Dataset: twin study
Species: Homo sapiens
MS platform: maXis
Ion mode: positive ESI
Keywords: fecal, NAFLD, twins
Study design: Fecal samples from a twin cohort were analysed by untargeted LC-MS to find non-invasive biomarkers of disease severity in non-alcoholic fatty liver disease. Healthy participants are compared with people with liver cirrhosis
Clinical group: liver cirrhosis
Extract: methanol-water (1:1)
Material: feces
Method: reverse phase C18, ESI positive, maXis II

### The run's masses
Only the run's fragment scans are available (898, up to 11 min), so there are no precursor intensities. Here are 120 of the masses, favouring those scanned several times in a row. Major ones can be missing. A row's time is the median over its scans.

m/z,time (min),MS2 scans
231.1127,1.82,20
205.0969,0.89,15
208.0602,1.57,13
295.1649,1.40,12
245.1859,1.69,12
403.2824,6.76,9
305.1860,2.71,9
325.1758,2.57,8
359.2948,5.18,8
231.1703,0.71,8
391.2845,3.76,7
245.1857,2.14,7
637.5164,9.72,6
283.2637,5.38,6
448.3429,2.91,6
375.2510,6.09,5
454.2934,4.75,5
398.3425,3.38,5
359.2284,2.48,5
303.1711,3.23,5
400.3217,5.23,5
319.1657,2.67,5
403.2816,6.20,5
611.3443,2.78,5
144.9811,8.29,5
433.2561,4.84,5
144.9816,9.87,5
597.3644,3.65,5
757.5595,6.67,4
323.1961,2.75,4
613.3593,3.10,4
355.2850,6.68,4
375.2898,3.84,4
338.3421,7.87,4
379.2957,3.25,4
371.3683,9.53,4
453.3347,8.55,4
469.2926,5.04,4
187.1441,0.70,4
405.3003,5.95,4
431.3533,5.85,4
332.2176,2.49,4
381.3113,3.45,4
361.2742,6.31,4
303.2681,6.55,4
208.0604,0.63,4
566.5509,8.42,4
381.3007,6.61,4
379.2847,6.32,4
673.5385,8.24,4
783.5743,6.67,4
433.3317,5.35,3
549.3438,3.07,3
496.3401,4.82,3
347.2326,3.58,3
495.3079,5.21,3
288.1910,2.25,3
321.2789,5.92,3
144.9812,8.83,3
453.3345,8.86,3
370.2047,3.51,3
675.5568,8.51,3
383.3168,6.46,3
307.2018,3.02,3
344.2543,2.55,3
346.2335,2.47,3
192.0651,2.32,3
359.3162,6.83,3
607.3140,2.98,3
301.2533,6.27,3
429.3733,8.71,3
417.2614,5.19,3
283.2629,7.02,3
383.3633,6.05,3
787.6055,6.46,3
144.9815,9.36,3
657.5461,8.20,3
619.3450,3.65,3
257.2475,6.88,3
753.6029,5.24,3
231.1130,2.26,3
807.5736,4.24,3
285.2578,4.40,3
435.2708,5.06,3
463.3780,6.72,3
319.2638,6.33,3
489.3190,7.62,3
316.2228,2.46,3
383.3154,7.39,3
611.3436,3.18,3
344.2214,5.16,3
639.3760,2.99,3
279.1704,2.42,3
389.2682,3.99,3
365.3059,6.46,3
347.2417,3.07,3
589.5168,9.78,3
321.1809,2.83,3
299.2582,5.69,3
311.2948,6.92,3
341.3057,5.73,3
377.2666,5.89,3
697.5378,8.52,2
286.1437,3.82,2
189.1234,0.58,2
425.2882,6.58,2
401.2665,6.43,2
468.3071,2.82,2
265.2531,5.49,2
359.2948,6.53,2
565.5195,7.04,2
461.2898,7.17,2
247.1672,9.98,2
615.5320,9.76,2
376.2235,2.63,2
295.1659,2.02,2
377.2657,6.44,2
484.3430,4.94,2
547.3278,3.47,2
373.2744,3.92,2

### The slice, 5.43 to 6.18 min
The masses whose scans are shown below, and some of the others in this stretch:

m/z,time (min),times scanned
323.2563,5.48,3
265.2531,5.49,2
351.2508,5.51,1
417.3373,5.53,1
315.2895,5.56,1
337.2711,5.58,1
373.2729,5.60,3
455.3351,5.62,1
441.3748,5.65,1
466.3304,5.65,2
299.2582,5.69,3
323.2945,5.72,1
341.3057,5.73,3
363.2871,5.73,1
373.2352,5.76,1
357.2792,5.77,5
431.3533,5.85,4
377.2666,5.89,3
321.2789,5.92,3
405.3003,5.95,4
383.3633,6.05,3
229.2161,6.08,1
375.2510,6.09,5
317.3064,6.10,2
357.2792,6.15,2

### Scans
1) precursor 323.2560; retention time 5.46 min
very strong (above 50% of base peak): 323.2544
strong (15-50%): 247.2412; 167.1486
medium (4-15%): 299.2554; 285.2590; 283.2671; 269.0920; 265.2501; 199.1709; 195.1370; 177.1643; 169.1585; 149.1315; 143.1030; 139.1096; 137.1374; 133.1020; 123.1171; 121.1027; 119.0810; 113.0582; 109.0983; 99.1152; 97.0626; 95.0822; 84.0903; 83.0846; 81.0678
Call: Fragments with one fitting formula: 149.1315 C11H17+, 123.1171 C9H15+, 119.0810 C4H11N2O2+, 83.0846 C6H11+.

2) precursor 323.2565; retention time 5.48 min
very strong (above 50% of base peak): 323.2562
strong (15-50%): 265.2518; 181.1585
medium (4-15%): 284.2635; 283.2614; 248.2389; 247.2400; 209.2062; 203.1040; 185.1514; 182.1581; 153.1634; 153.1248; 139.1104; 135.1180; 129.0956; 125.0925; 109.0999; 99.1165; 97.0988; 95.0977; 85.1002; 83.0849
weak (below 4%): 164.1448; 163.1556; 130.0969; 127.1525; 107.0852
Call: Best ion formula, uncertain: C20H35O3+.
Ranked candidates for C20H34O3 [M+H]+:
oxiren-2-yl (Z)-octadec-9-enoate, CCCCCCCCC=CCCCCCCCC(=O)OC1=CO1: 14%
none of these: 86%
Peak assignments:
323.2562 precursor
265.2518 C18H33O+
247.2400 C18H31+
181.1585 C12H21O+
153.1634 C11H21+
139.1104 C9H15O+
109.0999 C8H13+
107.0852 C8H11+
99.1165 C7H15+
85.1002 C6H13+
83.0849 C6H11+

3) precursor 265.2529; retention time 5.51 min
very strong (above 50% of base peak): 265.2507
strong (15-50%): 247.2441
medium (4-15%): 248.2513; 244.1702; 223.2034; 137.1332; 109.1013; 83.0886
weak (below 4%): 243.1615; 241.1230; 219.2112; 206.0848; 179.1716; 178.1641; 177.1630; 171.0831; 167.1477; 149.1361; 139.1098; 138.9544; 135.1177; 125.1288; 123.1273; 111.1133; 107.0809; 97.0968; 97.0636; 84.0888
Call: Composition C18H33O+; not identified further. May be an in-source fragment.

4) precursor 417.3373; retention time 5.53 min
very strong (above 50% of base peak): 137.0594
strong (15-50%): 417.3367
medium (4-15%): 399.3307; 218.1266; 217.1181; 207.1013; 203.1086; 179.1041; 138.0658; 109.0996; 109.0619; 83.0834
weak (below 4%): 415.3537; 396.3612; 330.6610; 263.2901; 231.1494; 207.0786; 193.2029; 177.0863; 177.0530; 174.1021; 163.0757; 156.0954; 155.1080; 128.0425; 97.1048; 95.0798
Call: Likely formula C27H44O3 ([M+H]+, ion C27H45O3+).
Peak assignments:
417.3367 precursor
207.1013 C12H15O3+
137.0594 C8H9O2+

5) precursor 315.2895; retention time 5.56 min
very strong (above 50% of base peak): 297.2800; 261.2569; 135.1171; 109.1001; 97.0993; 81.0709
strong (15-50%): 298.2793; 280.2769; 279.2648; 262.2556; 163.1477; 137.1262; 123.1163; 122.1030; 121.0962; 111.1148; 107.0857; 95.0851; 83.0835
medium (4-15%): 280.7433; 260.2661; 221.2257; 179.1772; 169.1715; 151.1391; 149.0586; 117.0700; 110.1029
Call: Composition C19H39O3+; not identified further. This scan alone may not settle the call.

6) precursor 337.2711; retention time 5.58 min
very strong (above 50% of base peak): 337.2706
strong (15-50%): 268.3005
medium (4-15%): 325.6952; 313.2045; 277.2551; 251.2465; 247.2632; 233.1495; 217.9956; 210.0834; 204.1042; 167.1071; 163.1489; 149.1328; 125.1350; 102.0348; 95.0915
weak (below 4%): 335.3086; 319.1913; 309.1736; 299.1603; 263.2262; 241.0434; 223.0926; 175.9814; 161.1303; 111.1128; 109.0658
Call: Best ion formula, uncertain: C21H37O3+. This scan alone may not settle the call.

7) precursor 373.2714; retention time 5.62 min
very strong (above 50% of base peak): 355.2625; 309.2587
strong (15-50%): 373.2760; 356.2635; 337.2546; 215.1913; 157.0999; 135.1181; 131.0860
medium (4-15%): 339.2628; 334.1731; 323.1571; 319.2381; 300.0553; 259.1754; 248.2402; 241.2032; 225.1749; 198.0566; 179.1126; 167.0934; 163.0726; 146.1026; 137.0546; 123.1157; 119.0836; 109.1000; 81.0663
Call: Best ion formula, uncertain: C24H37O3+.
Peak assignments:
373.2760 precursor
355.2625 C24H35O2+
309.2587 C23H33+
157.0999 C12H13+
131.0860 C10H11+
123.1157 C9H15+
109.1000 C8H13+

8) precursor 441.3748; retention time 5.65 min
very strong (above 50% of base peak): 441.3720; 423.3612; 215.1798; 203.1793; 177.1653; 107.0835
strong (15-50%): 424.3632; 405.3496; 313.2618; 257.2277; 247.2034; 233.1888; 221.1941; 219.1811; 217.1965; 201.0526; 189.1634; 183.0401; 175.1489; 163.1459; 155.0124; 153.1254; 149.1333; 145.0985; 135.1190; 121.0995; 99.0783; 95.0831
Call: Best ion formula, uncertain: C30H49O2+. This scan alone may not settle the call.

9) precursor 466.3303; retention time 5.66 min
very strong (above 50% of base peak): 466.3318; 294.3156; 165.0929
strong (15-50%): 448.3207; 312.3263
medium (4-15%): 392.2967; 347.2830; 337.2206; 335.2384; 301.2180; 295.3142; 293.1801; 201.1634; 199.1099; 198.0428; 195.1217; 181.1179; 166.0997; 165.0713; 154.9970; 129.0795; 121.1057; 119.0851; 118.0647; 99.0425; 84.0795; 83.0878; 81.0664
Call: Mass differences fit H2O to 448.3207. Fragments with one fitting formula: 119.0851 C9H11+, 118.0647 C8H8N+, 84.0795 C5H10N+.

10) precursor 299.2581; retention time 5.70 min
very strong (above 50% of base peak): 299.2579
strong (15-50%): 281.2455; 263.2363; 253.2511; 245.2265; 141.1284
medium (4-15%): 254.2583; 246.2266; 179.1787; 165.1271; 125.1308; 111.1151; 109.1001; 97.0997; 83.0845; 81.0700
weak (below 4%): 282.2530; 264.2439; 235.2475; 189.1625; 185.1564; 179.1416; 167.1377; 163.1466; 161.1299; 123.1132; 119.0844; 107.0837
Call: Likely formula C18H34O3 ([M+H]+, ion C18H35O3+).
Ranked candidates for C18H34O3 [M+H]+:
10-Oxooctadecanoic acid, CCCCCCCCC(=O)CCCCCCCCC(=O)O: 26%
FA 18:1+1O, CCCCCCCCC1OC1CCCCCCCC(=O)O: 5%
none of these: 69%
Peak assignments:
299.2579 precursor
281.2455 C18H33O2+
263.2363 C18H31O+
253.2511 C17H33O+
245.2265 C18H29+
179.1787 C13H23+
119.0844 C9H11+
109.1001 C8H13+
83.0845 C6H11+
81.0700 C6H9+

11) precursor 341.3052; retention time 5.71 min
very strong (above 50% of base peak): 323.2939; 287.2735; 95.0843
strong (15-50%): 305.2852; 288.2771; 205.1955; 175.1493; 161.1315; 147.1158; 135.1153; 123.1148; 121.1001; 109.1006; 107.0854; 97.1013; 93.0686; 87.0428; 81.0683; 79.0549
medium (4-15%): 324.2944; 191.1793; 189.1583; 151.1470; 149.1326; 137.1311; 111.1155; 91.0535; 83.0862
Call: Likely formula C21H40O3 ([M+H]+, ion C21H41O3+).
Ranked candidates for C21H40O3 [M+H]+:
henicosa-12,15-diene-1,2,4-triol, CCCCCC=CCC=CCCCCCCCC(O)CC(O)CO: 27%
henicosa-12,15-diene-1,2,3-triol, CCCCCC=CCC=CCCCCCCCCC(O)C(O)CO: 5%
none of these: 68%
Peak assignments:
323.2939 C21H39O2+
287.2735 C21H35+
161.1315 C12H17+
151.1470 C11H19+
149.1326 C11H17+
147.1158 C11H15+
137.1311 C10H17+
121.1001 C9H13+
111.1155 C8H15+
109.1006 C8H13+
107.0854 C8H11+
97.1013 C7H13+
95.0843 C7H11+
93.0686 C7H9+
91.0535 C7H7+
87.0428 C4H7O2+
83.0862 C6H11+
79.0549 C6H7+

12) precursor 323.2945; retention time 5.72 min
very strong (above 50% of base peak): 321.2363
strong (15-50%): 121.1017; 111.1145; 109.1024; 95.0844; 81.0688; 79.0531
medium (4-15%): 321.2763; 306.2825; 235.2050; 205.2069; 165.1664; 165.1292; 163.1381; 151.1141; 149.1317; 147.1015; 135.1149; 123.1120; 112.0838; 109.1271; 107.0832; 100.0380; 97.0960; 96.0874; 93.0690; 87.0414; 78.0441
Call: Comes out with scan 11, and together they fit one molecule, C21H40O3, as [M+H]+ there and [M+H-H2O]+ here. So this ion is probably C21H39O2+.

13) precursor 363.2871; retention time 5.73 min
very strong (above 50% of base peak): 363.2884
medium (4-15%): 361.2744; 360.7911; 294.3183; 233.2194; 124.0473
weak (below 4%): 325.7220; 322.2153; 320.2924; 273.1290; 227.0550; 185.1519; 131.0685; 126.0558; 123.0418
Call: Comes out with scan 11, and together they fit one molecule, C21H40O3, as [M+H]+ there and [M+Na]+ here. From this scan alone: Best ion formula, uncertain: C23H39O3+. This scan alone may not settle the call.

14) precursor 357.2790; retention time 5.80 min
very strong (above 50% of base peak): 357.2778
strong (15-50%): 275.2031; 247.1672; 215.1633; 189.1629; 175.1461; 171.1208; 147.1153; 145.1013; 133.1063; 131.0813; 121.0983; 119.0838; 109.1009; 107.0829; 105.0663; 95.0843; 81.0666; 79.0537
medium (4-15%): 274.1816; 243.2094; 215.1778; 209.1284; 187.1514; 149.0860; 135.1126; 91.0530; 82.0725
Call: Composition C24H37O2+; not identified further. Some main peaks are unassigned, so the spectrum may be mixed.

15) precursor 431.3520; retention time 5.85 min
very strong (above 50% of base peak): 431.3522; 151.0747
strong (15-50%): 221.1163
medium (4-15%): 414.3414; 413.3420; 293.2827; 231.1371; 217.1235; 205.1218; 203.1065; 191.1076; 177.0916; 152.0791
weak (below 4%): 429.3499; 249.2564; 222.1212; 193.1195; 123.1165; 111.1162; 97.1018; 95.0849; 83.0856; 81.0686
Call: Composition C28H47O3+; not identified further. Class: Prenol lipids.
Peak assignments:
413.3420 C28H45O2+
293.2827 C20H37O+
231.1371 C15H19O2+
221.1163 C13H17O3+
205.1218 C13H17O2+
203.1065 C13H15O2+
177.0916 C11H13O2+
151.0747 C9H11O2+
97.1018 C7H13+
83.0856 C6H11+

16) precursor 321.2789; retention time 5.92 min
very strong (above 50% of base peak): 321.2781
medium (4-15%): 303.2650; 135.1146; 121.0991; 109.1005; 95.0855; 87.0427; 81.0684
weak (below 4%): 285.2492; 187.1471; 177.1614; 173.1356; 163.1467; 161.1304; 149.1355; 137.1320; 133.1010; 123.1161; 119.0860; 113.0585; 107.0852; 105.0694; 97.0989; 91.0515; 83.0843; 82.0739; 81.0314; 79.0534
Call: Composition C21H37O2+; not identified further.

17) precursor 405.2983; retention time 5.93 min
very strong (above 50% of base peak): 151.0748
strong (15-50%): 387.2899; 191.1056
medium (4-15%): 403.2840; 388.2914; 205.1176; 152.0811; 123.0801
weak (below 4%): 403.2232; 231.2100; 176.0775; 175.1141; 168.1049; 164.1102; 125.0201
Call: [M+H]+ of C25H40O4; a weak lead is 11'-Carboxy-gamma-chromanol, Cc1c(O)cc2c(c1C)OC(C)(CCCC(C)CCCC(C)CCC(=O)O)CC2 or something close to it. Class: Prenol lipids.
Peak assignments:
387.2899 C25H39O3+
191.1056 C12H15O2+
151.0748 C9H11O2+
123.0801 C8H11O+

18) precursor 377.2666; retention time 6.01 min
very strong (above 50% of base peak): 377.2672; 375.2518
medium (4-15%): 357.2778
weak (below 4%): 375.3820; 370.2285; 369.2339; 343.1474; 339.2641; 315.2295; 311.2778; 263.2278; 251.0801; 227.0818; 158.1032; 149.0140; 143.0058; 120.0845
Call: Composition C21H38NaO4+; not identified further. This ion alone may not settle the call.

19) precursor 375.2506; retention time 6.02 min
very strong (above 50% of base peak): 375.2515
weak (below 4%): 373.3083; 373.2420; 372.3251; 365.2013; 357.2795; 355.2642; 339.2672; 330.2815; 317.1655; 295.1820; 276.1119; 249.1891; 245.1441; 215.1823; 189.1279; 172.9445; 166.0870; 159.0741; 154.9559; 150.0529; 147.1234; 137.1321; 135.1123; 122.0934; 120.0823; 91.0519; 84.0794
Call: Fragments with one fitting formula: 147.1234 C5H15N4O+, 137.1321 C10H17+, 135.1123 C5H15N2O2+.

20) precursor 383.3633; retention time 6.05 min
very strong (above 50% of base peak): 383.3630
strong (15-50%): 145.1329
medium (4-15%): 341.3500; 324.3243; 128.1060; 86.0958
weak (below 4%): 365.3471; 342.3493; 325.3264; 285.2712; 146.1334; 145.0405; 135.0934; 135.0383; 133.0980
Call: Likely formula C23H46N2O2 ([M+H]+, ion C23H47N2O2+).
Ranked candidates for C23H46N2O2 [M+H]+:
CCCCCCCCCCCCCCCC(=O)NCCCCCNC(C)=O (in silico): 19%
none of these: 81%
Peak assignments:
383.3630 precursor
341.3500 C21H45N2O+
324.3243 C21H42NO+
145.1329 C7H17N2O+
128.1060 C7H14NO+
86.0958 C5H12N+

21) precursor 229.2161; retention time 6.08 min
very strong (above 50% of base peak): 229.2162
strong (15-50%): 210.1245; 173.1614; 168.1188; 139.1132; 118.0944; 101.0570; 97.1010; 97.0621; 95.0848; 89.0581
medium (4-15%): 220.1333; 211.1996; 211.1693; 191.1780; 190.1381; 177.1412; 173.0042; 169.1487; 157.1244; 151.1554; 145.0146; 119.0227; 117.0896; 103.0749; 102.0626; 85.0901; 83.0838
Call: Best ion formula, uncertain: C14H29O2+. Some main peaks are unassigned, so the spectrum may be mixed.

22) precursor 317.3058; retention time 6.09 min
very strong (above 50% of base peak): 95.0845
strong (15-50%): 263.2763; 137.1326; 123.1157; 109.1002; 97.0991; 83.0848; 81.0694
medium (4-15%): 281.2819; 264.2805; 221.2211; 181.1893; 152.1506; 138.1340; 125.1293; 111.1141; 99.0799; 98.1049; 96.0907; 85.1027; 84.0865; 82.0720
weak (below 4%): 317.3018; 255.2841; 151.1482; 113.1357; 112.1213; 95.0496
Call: Likely formula C19H40O3 ([M+H]+, ion C19H41O3+). Class: Fatty Acyls.
Peak assignments:
317.3018 precursor
281.2819 C19H37O+
137.1326 C10H17+
123.1157 C9H15+
109.1002 C8H13+
99.0799 C6H11O+
95.0845 C7H11+
83.0848 C6H11+
81.0694 C6H9+

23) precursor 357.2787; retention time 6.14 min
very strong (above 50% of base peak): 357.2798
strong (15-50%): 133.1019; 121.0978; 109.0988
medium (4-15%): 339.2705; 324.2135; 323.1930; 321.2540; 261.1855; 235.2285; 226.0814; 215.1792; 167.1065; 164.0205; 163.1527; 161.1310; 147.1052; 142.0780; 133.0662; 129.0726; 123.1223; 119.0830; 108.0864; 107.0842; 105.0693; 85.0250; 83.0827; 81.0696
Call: Best ion formula, uncertain: C24H37O2+.

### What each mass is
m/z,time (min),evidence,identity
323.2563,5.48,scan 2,tentatively C20H35O3+
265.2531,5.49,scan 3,probably C18H33O+
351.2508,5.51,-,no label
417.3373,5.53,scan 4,probably C27H44O3 [M+H]+
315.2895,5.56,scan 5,probably C19H39O3+
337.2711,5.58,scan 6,tentatively C21H37O3+
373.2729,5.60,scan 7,tentatively C24H37O3+
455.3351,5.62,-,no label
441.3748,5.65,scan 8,tentatively C30H49O2+
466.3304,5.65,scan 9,no label
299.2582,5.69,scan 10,probably C18H34O3 [M+H]+
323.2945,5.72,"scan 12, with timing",probably [M+H-H2O]+ of the molecule that gives 341.3057 (C21H40O3)
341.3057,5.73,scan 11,probably C21H40O3 [M+H]+
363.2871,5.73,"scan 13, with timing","tentatively C23H39O3+, though it may just be [M+Na]+ of the molecule that gives 341.3057 (C21H40O3)"
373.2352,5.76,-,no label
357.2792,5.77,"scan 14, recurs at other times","probably C24H37O2+ (the spectrum may be mixed) (perhaps background, or a peak's tail)"
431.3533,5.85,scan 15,C28H47O3+
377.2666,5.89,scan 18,probably C21H38NaO4+
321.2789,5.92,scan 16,probably C21H37O2+
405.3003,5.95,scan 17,"tentatively 11'-Carboxy-gamma-chromanol or an isomer, C25H40O4 [M+H]+"
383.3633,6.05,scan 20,probably C23H46N2O2 [M+H]+
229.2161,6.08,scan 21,tentatively C14H29O2+ (the spectrum may be mixed)
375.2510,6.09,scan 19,no label
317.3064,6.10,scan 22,probably C19H40O3 [M+H]+
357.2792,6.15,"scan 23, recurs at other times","tentatively C24H37O2+ (perhaps background, or a peak's tail)"

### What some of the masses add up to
- At 5.73 min, 2 masses probably come from one molecule, C21H40O3: 341.3057 [M+H]+ and 323.2945 [M+H-H2O]+.